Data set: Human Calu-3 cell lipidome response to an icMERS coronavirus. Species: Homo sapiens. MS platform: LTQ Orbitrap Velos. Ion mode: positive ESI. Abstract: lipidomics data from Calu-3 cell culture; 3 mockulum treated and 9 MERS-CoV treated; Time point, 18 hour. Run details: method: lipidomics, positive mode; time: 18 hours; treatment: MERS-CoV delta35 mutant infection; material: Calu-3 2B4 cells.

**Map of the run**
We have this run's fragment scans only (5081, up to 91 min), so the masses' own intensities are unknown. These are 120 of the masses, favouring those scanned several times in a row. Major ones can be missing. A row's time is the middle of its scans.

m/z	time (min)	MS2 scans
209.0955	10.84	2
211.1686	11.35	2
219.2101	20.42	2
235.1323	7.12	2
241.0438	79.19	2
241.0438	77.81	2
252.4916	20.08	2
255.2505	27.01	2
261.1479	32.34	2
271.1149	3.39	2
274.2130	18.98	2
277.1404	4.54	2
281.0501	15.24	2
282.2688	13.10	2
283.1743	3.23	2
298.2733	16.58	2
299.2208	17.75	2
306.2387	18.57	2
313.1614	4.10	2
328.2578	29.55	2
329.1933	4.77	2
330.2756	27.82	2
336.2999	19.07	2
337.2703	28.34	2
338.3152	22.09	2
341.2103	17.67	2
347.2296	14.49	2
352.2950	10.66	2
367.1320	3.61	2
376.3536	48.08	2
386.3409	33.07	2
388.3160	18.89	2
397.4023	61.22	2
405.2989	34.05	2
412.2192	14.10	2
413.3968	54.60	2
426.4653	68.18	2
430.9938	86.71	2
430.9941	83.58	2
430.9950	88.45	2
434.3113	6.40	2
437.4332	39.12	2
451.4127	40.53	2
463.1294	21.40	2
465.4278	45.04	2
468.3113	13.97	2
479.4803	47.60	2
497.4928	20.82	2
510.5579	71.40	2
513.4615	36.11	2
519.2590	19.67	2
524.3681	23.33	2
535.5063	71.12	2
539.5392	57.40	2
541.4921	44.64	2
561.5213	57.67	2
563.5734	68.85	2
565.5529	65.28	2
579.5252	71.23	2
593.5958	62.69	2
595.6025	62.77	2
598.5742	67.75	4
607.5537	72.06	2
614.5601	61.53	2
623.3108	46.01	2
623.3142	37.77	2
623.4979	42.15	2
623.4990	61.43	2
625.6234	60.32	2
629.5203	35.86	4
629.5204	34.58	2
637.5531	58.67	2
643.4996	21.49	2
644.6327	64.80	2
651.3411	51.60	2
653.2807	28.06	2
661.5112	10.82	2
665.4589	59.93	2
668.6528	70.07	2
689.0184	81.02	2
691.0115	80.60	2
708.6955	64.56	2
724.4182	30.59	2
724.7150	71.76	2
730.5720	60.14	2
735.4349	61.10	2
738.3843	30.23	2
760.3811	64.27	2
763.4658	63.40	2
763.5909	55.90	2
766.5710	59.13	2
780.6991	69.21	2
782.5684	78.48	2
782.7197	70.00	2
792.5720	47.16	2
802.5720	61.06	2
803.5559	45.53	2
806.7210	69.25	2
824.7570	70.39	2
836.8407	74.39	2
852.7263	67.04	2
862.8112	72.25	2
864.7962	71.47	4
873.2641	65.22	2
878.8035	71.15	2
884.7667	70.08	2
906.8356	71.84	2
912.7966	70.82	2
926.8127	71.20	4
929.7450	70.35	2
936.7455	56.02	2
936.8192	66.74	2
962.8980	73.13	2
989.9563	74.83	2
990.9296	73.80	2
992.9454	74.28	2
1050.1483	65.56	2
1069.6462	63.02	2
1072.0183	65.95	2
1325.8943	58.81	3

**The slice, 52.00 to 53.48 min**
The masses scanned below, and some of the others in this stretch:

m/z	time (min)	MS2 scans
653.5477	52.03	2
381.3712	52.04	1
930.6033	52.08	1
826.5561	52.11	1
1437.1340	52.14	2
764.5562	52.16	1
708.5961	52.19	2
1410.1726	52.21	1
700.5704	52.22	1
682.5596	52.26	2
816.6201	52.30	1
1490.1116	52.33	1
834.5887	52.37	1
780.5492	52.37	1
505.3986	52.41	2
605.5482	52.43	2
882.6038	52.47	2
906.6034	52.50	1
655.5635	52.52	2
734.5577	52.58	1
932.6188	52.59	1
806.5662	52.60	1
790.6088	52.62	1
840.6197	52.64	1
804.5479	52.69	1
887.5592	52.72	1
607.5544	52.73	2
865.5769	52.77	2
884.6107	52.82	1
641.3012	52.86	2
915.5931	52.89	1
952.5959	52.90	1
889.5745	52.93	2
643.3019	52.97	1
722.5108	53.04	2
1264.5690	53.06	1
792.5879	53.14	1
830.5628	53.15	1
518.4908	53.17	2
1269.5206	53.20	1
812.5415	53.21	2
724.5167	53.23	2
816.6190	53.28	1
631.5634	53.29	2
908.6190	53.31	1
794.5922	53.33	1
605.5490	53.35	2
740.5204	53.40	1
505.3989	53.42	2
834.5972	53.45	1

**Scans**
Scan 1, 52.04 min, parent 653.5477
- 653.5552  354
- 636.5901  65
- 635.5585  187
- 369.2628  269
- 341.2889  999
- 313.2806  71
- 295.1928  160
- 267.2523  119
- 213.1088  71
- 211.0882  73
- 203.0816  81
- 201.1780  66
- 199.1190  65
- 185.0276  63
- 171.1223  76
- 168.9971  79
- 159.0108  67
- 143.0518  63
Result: Composition C43H73O4+; not identified further. This scan alone may not settle the call. Much of the strong signal is not assigned to this ion.

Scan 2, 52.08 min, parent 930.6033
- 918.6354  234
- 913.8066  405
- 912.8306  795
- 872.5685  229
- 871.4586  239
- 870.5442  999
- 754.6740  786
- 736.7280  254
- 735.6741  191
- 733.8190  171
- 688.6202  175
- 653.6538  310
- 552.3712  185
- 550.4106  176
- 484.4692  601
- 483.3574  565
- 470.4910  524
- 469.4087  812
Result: Ion formula probably C49H89NO13P+. This scan alone may not settle the call.

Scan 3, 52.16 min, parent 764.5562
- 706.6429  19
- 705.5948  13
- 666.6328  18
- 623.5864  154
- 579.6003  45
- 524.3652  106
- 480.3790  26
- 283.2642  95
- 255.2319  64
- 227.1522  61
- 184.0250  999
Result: Ion formula probably C44H79NO7P+. This ion alone may not settle the call.

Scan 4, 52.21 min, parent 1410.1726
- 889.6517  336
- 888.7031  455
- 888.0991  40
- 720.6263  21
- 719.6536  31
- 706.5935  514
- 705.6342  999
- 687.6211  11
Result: Ion formula probably C78H163N4O12P2+. This ion alone may not settle the call. Much of the strong signal is not assigned to this ion.

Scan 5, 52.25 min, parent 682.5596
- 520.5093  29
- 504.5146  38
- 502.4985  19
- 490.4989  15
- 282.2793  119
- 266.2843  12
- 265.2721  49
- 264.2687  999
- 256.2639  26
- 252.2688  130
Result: Probably HexCer 34:1;O2, C40H77NO8, as [M+H-H2O]+. Estimated probability 0.81.
Peaks: 282.2793 C18H36NO+; 264.2687 C18H34N+; 252.2688 C17H34N+

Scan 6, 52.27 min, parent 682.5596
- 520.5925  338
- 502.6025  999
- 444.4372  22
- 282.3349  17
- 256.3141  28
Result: Composition C40H76NO7+; not identified further. This scan alone may not settle the call. Much of the strong signal is not assigned to this ion.

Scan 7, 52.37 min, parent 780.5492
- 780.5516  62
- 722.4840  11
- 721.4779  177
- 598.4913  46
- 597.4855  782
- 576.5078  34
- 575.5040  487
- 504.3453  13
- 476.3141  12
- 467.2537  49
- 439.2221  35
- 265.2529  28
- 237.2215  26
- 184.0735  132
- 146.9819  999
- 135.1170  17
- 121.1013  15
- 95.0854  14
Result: Ion C42H80NNaO8P+, likely [M+Na]+ of C42H80NO8P; structure open. Estimated probability 0.82. Class: Glycerophospholipids.
Peaks: 780.5516 C42H80NNaO8P+ (precursor); 721.4779 C39H71NaO8P+ (C3H9N lost); 575.5040 C37H67O4+; 467.2537 C23H41NaO6P+; 146.9819 C2H5NaO4P+

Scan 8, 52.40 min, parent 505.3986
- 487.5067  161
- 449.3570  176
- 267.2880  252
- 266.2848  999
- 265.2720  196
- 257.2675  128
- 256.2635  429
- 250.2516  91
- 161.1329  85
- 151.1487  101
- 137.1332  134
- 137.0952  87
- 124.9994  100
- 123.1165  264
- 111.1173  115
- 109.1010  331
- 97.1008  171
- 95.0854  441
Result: Ion formula probably C30H53N2O4+. This scan alone may not settle the call. Estimated probability 0.81.
Peaks: 266.2848 C18H36N+; 256.2635 C16H34NO+; 161.1329 C12H17+; 151.1487 C11H19+; 137.1332 C10H17+; 137.0952 C9H13O+; 123.1165 C9H15+; 111.1173 C8H15+; 109.1010 C8H13+; 97.1008 C7H13+; 95.0854 C7H11+

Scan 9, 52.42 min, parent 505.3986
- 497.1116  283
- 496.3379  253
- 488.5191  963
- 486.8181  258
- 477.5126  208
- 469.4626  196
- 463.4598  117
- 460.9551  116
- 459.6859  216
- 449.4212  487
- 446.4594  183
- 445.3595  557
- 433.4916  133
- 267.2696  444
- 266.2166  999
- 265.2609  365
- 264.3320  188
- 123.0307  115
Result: Ion formula probably C30H53N2O4+. This scan alone may not settle the call.

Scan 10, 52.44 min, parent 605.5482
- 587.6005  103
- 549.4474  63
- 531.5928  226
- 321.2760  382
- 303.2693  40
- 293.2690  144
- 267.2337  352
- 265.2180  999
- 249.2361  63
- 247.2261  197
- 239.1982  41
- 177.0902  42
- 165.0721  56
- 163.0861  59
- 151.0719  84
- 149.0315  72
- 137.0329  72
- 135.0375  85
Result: Composition C39H73O4+; not identified further. This scan alone may not settle the call.

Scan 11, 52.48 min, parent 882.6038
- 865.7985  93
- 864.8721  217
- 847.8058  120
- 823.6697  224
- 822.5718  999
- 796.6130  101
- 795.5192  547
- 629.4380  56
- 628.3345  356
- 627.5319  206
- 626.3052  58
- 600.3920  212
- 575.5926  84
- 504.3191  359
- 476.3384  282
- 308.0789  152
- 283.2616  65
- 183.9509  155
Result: Ion formula probably C45H89NO13P+. This ion alone may not settle the call.

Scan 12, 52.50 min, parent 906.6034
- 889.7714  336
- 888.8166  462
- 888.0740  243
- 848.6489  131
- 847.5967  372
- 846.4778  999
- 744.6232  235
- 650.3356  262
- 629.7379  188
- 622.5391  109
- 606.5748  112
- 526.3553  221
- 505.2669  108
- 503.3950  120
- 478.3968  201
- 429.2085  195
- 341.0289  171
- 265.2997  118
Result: Ion formula probably C47H89NO13P+.

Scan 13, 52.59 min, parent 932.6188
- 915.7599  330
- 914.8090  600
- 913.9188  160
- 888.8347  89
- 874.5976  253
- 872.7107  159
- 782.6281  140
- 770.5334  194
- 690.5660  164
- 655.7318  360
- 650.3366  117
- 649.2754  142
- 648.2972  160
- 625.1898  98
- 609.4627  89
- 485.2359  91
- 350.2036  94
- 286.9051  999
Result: Ion formula probably C49H91NO13P+.

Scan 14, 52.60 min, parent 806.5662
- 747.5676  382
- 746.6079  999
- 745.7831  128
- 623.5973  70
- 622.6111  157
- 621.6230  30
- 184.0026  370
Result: Ion formula probably C46H81NO8P+. Much of the strong signal is not assigned to this ion.

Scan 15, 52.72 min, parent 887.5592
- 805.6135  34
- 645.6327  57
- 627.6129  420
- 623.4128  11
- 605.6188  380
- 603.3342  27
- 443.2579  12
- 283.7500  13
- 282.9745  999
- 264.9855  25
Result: Ion formula probably C45H85NaO13P+. This scan alone may not settle the call.

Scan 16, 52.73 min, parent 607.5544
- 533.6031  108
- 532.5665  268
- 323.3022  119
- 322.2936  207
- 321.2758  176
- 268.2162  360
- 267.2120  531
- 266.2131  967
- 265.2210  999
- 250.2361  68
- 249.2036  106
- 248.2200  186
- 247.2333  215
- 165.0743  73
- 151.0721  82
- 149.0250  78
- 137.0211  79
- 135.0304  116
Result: Ion formula probably C39H73O4+. The selected precursor is its M+2 isotope peak.

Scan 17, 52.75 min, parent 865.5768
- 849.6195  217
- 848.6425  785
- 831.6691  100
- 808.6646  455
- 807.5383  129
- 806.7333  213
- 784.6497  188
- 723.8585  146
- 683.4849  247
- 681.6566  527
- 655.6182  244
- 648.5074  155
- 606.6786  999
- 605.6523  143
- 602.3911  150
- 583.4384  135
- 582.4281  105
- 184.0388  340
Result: Ion formula probably C45H86O13P+. This ion alone may not settle the call. Much of the strong signal is not assigned to this ion.

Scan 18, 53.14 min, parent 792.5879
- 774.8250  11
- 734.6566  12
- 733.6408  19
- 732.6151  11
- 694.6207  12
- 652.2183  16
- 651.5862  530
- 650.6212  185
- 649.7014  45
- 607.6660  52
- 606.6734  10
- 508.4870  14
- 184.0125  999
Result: Ion formula probably C46H83NO7P+. This scan alone may not settle the call. Estimated probability 0.70.
Peaks: 651.5862 C41H80O3P+

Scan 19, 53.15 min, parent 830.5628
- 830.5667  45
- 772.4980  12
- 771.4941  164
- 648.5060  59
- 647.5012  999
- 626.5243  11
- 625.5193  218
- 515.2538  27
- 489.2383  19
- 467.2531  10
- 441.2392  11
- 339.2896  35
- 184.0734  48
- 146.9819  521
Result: Ion C46H82NNaO8P+, likely [M+Na]+ of C46H82NO8P; structure open. Estimated probability 0.78.
Peaks: 830.5667 C46H82NNaO8P+ (precursor); 771.4941 C43H73NaO8P+ (C3H9N lost); 146.9819 C2H5NaO4P+

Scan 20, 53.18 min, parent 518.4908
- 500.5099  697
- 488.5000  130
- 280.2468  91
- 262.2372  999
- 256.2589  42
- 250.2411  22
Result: Composition C34H64NO2+; not identified further. This scan alone may not settle the call. Much of the strong signal is not assigned to this ion.

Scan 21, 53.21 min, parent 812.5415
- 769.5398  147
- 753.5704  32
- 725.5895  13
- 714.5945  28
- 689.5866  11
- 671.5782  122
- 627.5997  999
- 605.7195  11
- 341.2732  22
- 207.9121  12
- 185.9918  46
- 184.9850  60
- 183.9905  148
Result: Composition C44H79NO10P+; not identified further. This scan alone may not settle the call.

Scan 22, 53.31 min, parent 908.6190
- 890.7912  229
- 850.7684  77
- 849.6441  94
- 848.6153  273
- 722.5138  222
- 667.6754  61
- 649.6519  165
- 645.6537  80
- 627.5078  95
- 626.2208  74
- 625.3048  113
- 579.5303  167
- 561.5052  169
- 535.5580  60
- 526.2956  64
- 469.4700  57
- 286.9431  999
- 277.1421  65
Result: Ion formula probably C47H91NO13P+. This ion alone may not settle the call. Estimated probability 0.63.
Peaks: 645.6537 C44H85O2+; 286.9431 C5H4O12P+

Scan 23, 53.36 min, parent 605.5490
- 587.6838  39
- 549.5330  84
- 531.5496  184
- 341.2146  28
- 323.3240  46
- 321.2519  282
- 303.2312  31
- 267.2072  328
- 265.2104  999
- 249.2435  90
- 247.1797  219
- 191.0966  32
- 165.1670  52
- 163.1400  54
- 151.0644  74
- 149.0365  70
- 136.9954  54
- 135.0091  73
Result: Ion formula probably C39H73O4+. Much of the strong signal is not assigned to this ion.

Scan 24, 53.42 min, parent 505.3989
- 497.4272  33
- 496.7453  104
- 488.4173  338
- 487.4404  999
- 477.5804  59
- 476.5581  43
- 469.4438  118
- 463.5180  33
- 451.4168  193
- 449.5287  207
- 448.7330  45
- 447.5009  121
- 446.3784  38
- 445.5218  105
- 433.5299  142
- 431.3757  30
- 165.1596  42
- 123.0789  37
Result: Ion formula probably C30H53N2O4+. This scan alone may not settle the call.

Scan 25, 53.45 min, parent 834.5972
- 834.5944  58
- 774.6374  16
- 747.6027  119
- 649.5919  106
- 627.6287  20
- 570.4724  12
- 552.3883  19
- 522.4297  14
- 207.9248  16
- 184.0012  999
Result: Probably PC 40:6, C48H84NO8P, as [M+H]+. Estimated probability 0.72.
Peaks: 834.5944 C48H85NO8P+ (precursor); 747.6027 C46H84O5P+ (C2HNO3 lost); 184.0012 C3H7NO6P+

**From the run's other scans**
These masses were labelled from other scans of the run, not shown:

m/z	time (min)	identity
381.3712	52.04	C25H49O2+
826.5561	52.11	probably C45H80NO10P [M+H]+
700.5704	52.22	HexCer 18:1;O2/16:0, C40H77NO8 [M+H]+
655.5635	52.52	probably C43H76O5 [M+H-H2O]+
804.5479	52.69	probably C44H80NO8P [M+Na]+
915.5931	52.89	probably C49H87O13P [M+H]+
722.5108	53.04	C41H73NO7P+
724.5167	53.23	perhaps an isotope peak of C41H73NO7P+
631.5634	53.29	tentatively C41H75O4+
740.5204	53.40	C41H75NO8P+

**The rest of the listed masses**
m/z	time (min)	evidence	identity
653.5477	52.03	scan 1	probably C43H73O4+ (the spectrum may be mixed)
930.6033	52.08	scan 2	tentatively C49H89NO13P+
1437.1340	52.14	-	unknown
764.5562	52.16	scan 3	tentatively C44H79NO7P+
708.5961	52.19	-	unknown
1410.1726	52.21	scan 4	tentatively C78H163N4O12P2+ (the spectrum may be mixed)
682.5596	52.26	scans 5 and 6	likely HexCer 34:1;O2, C40H77NO8 [M+H-H2O]+
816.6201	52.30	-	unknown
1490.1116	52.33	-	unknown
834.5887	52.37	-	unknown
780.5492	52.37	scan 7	probably C42H80NO8P [M+Na]+
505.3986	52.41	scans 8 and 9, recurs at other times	tentatively C30H53N2O4+ (perhaps background, or a peak's tail)
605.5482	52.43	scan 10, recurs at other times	probably C39H73O4+ (perhaps background, or a peak's tail)
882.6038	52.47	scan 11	tentatively C45H89NO13P+
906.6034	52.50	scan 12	tentatively C47H89NO13P+
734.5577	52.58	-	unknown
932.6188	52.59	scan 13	tentatively C49H91NO13P+
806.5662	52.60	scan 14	tentatively C46H81NO8P+ (the spectrum may be mixed)
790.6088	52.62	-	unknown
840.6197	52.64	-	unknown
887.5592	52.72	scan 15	tentatively C45H85NaO13P+
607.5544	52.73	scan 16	perhaps an isotope peak of C39H73O4+
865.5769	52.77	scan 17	tentatively C45H86O13P+ (the spectrum may be mixed)
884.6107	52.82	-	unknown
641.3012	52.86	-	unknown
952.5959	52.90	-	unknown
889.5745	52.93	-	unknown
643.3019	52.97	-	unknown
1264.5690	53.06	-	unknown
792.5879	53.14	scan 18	tentatively C46H83NO7P+
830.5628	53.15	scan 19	probably C46H82NO8P [M+Na]+
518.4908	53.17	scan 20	probably C34H64NO2+ (the spectrum may be mixed)
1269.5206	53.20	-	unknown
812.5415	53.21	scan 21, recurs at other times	probably C44H79NO10P+ (perhaps background, or a peak's tail)
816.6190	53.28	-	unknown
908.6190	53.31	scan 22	tentatively C47H91NO13P+
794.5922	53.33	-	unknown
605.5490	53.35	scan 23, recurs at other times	tentatively C39H73O4+ (the spectrum may be mixed) (perhaps background, or a peak's tail)
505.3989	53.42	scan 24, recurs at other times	tentatively C30H53N2O4+ (perhaps background, or a peak's tail)
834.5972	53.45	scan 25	likely PC 40:6, C48H84NO8P [M+H]+